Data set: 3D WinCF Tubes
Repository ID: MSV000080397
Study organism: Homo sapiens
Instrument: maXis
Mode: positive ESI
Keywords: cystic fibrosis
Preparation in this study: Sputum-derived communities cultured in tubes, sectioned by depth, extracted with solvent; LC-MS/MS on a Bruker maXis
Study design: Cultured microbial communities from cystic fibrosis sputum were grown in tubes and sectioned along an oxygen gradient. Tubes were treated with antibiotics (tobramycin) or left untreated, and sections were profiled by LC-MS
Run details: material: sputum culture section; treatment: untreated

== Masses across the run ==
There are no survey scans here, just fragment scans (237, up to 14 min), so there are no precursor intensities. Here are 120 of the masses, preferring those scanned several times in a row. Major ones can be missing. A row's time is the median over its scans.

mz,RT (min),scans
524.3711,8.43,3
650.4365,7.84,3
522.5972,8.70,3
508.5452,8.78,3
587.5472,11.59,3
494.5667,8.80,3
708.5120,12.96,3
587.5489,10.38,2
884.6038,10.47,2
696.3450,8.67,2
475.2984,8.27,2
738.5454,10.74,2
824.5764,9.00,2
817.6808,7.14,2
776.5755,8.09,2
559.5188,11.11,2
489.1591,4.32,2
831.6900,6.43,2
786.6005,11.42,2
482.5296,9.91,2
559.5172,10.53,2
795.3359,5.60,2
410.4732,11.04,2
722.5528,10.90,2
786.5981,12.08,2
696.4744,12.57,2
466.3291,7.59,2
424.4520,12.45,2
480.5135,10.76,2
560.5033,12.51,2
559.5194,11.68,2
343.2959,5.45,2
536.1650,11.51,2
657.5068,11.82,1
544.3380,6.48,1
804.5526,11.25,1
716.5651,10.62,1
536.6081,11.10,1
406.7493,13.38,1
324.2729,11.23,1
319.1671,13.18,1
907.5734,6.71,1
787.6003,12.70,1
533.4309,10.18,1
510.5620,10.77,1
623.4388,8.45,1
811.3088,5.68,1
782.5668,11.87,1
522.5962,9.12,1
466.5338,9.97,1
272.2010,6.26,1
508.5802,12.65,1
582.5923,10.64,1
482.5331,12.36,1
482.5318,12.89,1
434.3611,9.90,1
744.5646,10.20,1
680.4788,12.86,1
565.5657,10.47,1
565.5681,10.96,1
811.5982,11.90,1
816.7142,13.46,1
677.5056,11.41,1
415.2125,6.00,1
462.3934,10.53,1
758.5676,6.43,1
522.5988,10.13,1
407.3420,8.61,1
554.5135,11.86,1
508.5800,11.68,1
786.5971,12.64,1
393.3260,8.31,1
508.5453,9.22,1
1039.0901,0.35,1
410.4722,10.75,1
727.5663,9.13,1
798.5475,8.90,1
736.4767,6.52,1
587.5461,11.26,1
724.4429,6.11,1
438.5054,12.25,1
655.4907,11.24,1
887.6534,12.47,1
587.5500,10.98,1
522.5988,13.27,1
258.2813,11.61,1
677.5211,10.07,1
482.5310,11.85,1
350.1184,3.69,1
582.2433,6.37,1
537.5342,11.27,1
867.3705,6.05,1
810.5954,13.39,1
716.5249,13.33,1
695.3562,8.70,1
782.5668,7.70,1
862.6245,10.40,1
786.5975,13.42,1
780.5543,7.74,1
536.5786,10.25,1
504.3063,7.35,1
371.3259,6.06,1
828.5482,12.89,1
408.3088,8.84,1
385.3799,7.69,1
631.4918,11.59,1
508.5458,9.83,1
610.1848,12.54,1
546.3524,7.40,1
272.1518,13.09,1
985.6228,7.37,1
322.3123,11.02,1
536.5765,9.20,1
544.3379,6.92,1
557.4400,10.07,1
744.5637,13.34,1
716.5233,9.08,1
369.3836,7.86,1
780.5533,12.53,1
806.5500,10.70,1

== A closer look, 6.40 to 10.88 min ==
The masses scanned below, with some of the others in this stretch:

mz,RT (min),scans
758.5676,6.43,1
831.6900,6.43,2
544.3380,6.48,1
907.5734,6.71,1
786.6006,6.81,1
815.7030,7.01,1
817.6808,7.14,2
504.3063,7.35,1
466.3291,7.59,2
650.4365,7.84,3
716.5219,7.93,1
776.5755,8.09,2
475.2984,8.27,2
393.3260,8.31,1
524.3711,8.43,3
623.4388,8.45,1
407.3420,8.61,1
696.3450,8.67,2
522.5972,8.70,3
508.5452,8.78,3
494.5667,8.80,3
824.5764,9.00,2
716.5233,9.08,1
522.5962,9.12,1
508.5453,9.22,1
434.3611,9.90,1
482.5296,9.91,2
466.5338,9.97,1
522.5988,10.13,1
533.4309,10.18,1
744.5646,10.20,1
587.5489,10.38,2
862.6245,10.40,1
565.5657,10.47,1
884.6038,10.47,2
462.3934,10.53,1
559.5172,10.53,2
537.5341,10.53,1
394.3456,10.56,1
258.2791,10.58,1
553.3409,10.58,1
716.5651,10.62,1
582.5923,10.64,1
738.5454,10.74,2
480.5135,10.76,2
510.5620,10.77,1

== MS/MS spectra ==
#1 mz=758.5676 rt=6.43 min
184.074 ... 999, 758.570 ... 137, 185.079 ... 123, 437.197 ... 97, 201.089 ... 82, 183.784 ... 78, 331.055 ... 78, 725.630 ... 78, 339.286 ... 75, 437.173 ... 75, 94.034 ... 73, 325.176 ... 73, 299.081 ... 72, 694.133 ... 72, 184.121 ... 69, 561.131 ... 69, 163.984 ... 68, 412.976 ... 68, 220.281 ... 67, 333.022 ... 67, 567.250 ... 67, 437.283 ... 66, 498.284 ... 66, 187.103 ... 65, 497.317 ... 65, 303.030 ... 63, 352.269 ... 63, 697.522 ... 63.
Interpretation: Fragments are those of a phosphatidylcholine. Mass fits PC 34:2, C42H80NO8P, as [M+H]+.
Assigned peaks:
  299.081 C17H16O3P+
  325.176 C14H30O6P+
  339.286 C21H39O3+
  758.570 C42H81NO8P+ precursor

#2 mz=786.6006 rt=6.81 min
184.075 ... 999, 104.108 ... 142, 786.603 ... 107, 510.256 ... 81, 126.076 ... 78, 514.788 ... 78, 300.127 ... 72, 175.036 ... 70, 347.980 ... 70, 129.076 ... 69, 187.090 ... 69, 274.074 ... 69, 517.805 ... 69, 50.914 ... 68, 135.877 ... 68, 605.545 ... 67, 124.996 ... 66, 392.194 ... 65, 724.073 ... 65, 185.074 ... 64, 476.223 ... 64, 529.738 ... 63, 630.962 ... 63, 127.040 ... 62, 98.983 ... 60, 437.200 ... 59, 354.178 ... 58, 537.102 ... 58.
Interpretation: Fragments are those of a phosphatidylcholine. Mass fits PC 36:2, C44H84NO8P, as [M+H]+.
Assigned peaks:
  98.983 H4O4P+
  104.108 C5H14NO+
  127.040 C6H7O3+
  175.036 C3H12O6P+
  786.603 C44H85NO8P+ precursor

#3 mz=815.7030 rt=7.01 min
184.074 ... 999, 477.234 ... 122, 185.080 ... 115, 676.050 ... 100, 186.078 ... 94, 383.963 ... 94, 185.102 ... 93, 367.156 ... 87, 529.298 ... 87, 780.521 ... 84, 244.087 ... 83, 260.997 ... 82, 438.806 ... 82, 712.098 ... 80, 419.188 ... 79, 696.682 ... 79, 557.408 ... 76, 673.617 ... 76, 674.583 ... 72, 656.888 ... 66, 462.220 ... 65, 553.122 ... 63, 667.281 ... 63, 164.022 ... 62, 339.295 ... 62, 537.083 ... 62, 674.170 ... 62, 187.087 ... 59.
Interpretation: sphingomyelin; SM 42:1;O2; C47H95N2O6P; [M+H]+.
Assigned peaks:
  674.583 C39H81NO5P+ (C8H15NO lost)

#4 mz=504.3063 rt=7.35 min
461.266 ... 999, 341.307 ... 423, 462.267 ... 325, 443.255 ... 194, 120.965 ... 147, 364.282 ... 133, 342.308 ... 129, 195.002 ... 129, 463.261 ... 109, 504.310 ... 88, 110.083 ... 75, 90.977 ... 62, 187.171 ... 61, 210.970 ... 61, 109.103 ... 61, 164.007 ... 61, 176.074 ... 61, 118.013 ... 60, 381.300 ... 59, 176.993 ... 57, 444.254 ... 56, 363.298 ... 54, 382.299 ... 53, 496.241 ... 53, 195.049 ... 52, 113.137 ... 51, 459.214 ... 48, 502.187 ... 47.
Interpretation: The ion is C23H48NNaO7P+. Likely class: Glycerophospholipids.
Assigned peaks:
  118.013 C3H4NO4+
  164.007 C2H8NNaO4P+
  195.002 C3H9NaO6P+
  443.255 C21H41NaO6P+ (C2H7NO lost)
  461.266 C21H43NaO7P+ (C2H5N lost)
  504.310 C23H48NNaO7P+ precursor

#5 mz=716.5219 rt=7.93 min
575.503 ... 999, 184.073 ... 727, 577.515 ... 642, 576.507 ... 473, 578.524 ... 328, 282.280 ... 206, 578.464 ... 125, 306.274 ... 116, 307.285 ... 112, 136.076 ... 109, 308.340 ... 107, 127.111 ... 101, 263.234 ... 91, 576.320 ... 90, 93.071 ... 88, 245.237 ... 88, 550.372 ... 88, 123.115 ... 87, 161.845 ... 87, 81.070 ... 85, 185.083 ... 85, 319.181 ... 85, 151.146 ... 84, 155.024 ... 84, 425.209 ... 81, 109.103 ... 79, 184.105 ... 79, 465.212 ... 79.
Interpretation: The ion is C39H75NO8P+. Likely class: Glycerophospholipids.
Assigned peaks:
  81.070 C6H9+
  93.071 C7H9+
  127.111 C8H15O+
  136.076 C8H10NO+
  263.234 C18H31O+
  282.280 C18H36NO+
  575.503 C37H67O4+ (C2H8NO4P lost)
  577.515 C37H69O4+ (C2H6NO4P lost)

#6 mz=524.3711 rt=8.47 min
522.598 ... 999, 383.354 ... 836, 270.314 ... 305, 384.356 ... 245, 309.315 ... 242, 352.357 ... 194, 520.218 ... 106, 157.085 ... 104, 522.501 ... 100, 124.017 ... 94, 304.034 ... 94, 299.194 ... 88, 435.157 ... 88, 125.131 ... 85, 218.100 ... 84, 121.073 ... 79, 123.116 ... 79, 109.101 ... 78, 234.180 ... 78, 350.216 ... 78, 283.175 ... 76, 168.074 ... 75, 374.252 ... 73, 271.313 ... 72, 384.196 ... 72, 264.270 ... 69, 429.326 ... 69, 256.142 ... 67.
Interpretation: [M+H]+ of LPE 21:0, C26H54NO7P (rule-based lipid annotation). Branching and the place of the chain on the backbone are not determined.
Assigned peaks:
  109.101 C8H13+
  123.116 C9H15+
  125.131 C9H17+
  157.085 C8H13O3+
  270.314 C18H40N+
  309.315 C21H41O+
  352.357 C23H46NO+ (C3H9O6P lost)
  383.354 C24H47O3+ (C2H8NO4P lost)

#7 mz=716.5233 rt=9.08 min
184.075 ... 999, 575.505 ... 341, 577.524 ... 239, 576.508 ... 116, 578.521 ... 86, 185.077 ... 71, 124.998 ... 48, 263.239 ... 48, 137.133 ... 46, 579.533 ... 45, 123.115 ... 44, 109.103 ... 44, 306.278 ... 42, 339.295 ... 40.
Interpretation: The ion is C39H75NO8P+. Likely class: Glycerophospholipids.
Assigned peaks:
  124.998 C2H6O4P+
  137.133 C10H17+
  306.278 C20H36NO+
  575.505 C37H67O4+ (C2H8NO4P lost)
  579.533 C37H71O4+ (C2H4NO4P lost)

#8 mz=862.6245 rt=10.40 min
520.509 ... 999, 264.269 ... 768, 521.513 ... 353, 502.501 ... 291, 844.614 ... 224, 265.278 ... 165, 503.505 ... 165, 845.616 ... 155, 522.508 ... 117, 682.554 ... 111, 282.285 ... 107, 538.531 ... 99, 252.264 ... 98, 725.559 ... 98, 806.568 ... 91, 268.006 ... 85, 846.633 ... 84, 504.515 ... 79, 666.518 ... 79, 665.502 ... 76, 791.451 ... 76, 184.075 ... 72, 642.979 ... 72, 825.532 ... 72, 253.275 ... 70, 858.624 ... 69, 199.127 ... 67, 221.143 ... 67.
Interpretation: Level 3: C46H87NO13 | [M+H]+ | Hex2Cer 18:1;O2/16:0 or isomer. Double-bond positions are not determined.
Assigned peaks:
  264.269 C18H34N+
  502.501 C34H64NO+
  504.515 C34H66NO+
  520.509 C34H66NO2+
  844.614 C46H86NO12+ (H2O lost)

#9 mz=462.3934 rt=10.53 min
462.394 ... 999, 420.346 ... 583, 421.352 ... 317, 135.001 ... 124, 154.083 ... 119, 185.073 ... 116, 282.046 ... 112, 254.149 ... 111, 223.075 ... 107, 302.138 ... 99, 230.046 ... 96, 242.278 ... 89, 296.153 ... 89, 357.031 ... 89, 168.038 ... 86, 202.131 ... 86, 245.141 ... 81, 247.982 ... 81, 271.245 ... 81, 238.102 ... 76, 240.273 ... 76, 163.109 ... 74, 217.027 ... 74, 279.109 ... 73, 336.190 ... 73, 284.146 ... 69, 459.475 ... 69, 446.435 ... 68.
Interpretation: Tentative composition C27H53NNaO3+. Another ion of the same compound would help confirm this.

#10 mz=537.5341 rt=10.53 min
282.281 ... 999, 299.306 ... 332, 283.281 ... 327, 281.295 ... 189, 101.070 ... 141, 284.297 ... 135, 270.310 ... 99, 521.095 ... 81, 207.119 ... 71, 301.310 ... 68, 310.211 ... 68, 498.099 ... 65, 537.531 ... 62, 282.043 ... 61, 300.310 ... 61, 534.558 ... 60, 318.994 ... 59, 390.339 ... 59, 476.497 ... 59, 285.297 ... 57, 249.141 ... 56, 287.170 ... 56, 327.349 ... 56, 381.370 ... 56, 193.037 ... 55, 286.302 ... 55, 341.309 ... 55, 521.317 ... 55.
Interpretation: Tentative composition C34H69N2O2+.

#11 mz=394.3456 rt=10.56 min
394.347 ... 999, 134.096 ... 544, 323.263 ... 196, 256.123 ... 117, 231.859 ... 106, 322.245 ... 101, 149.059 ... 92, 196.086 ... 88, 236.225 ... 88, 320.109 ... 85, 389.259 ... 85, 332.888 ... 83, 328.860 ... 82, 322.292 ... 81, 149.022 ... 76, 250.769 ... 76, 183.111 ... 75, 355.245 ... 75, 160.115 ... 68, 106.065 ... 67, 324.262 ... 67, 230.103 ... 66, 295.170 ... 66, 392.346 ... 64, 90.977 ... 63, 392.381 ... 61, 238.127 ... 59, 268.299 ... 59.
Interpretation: The ion is C28H44N+. A better scan would help confirm this.

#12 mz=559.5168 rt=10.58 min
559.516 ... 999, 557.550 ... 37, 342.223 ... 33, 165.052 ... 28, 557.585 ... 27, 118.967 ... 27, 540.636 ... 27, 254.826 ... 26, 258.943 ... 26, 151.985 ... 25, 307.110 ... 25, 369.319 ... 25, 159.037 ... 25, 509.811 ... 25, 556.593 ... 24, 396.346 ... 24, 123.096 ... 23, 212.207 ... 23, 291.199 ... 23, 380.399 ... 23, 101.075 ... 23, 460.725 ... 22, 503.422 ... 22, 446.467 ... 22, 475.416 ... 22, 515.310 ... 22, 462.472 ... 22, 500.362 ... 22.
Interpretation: Tentative composition C34H68N2NaO2+. Another ion of the same compound would help confirm this.

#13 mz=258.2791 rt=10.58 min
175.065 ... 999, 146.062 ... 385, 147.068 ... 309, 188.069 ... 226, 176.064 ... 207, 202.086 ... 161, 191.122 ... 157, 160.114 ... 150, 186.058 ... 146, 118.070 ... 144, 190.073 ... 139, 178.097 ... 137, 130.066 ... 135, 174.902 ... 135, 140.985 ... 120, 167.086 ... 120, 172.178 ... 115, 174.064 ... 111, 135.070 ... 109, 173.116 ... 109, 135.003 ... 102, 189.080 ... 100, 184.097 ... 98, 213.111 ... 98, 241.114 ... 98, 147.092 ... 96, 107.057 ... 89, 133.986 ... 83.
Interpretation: Tentative composition C16H36NO+. Some main peaks are unassigned, so the spectrum may be mixed.

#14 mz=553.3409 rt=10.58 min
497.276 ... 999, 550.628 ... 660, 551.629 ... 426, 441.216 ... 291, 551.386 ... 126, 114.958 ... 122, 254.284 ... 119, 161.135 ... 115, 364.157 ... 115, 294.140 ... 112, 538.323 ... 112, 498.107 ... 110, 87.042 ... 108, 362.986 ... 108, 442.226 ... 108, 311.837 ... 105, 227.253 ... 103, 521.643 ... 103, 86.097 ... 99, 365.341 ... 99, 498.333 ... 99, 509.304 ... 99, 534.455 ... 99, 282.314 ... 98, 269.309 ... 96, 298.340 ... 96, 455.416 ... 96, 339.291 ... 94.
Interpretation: Neutral losses: C4H8 to 497.276. Fragments with one fitting formula: 86.097 C5H12N+.

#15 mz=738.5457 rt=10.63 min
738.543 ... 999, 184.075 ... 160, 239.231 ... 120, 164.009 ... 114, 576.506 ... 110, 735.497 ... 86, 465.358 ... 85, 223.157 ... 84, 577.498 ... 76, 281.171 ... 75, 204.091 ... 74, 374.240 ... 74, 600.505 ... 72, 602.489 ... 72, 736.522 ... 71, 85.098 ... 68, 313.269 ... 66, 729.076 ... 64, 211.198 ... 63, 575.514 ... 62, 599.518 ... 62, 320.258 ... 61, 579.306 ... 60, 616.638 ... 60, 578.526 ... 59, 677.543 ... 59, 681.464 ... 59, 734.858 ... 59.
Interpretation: Level 3: PC O-34:5 | C42H76NO7P | [M+H]+. Only the total of carbons and double bonds is known.
Assigned peaks:
  164.009 C4H7NO4P+
  320.258 C20H34NO2+
  576.506 C33H71NO4P+ (C9H6O3 lost)
  600.505 C35H71NO4P+ (C7H6O3 lost)
  738.543 C42H77NO7P+ precursor

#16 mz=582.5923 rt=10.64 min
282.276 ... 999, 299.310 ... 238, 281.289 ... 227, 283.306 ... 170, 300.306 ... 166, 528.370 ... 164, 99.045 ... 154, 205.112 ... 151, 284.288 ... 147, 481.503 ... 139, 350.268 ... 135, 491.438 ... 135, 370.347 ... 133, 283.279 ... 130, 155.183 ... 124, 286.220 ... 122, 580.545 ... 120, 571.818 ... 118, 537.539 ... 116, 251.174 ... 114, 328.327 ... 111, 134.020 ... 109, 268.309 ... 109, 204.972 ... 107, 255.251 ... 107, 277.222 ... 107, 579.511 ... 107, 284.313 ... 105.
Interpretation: Tentative composition C36H76N3O2+. Another ion of the same compound would help confirm this. Some main peaks are unassigned, so the spectrum may be mixed.

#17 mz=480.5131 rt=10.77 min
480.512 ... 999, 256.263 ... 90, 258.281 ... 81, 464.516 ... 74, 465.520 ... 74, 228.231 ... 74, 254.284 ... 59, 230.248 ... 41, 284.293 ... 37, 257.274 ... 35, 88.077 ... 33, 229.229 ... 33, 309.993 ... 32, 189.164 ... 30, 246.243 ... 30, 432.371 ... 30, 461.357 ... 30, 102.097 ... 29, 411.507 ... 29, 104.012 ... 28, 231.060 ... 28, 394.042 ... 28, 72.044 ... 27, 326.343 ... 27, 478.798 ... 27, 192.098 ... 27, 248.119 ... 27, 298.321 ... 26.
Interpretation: Tentative composition C32H66NO+.

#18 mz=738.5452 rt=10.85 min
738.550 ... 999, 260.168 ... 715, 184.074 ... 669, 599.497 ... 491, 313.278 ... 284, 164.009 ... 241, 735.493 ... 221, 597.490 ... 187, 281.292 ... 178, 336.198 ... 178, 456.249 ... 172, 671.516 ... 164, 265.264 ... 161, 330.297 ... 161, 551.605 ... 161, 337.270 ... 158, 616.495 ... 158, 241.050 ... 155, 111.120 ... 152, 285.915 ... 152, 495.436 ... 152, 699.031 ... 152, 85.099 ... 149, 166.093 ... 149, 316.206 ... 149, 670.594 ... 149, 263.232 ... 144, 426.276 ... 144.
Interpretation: ether phosphatidylcholine; PC O-34:5; C42H76NO7P; [M+H]+.
Assigned peaks:
  164.009 C4H7NO4P+
  241.050 C14H9O4+
  316.206 C23H26N+
  330.297 C19H40NO3+
  337.270 C21H37O3+
  426.276 C23H41NO4P+
  456.249 C23H39NO6P+
  495.436 C31H59O4+
  597.490 C39H65O4+

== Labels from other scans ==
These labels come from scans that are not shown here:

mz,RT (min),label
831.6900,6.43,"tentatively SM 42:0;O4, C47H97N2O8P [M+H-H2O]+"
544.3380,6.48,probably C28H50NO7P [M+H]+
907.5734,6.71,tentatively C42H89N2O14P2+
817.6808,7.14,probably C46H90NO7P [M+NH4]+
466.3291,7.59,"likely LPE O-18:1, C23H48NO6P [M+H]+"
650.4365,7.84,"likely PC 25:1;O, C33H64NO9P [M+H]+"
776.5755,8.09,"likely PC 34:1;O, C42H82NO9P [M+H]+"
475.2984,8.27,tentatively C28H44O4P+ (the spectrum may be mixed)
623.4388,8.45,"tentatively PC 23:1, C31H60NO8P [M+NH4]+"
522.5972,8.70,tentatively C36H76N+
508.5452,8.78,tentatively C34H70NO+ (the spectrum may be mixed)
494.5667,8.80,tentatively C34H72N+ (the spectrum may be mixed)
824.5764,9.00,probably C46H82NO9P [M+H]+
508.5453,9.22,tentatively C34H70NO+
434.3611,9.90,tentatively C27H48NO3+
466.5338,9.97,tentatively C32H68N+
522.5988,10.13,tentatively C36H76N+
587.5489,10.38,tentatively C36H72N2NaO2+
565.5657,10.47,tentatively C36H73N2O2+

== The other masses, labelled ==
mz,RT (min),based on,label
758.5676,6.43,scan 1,"PC 34:2, C42H80NO8P [M+H]+"
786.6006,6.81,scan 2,"PC 36:2, C44H84NO8P [M+H]+"
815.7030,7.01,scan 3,"SM 42:1;O2, C47H95N2O6P [M+H]+"
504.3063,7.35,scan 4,C23H48NNaO7P+
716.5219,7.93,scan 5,C39H75NO8P+
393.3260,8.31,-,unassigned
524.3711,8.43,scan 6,"LPE 21:0, C26H54NO7P [M+H]+"
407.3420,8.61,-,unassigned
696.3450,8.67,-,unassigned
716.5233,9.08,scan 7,C39H75NO8P+
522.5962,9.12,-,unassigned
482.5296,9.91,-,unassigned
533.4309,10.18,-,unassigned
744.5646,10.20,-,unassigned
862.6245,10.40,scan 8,"tentatively Hex2Cer 18:1;O2/16:0 or an isomer, C46H87NO13 [M+H]+"
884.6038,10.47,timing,probably [M+Na]+ of the molecule that gives 862.6245 (tentatively Hex2Cer 18:1;O2/16:0 or an isomer)
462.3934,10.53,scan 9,tentatively C27H53NNaO3+
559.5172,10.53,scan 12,tentatively C34H68N2NaO2+
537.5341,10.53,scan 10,tentatively C34H69N2O2+
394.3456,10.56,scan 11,probably C28H44N+
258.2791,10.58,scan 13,tentatively C16H36NO+ (the spectrum may be mixed)
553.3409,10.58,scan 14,unassigned
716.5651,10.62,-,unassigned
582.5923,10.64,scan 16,tentatively C36H76N3O2+ (the spectrum may be mixed)
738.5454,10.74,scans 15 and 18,"PC O-34:5, C42H76NO7P [M+H]+"
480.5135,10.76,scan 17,tentatively C32H66NO+
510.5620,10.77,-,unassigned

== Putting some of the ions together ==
- At 10.40 min, 2 masses probably come from one molecule, tentatively Hex2Cer 18:1;O2/16:0 or an isomer (C46H87NO13): 862.6245 [M+H]+ and 884.6038 [M+Na]+.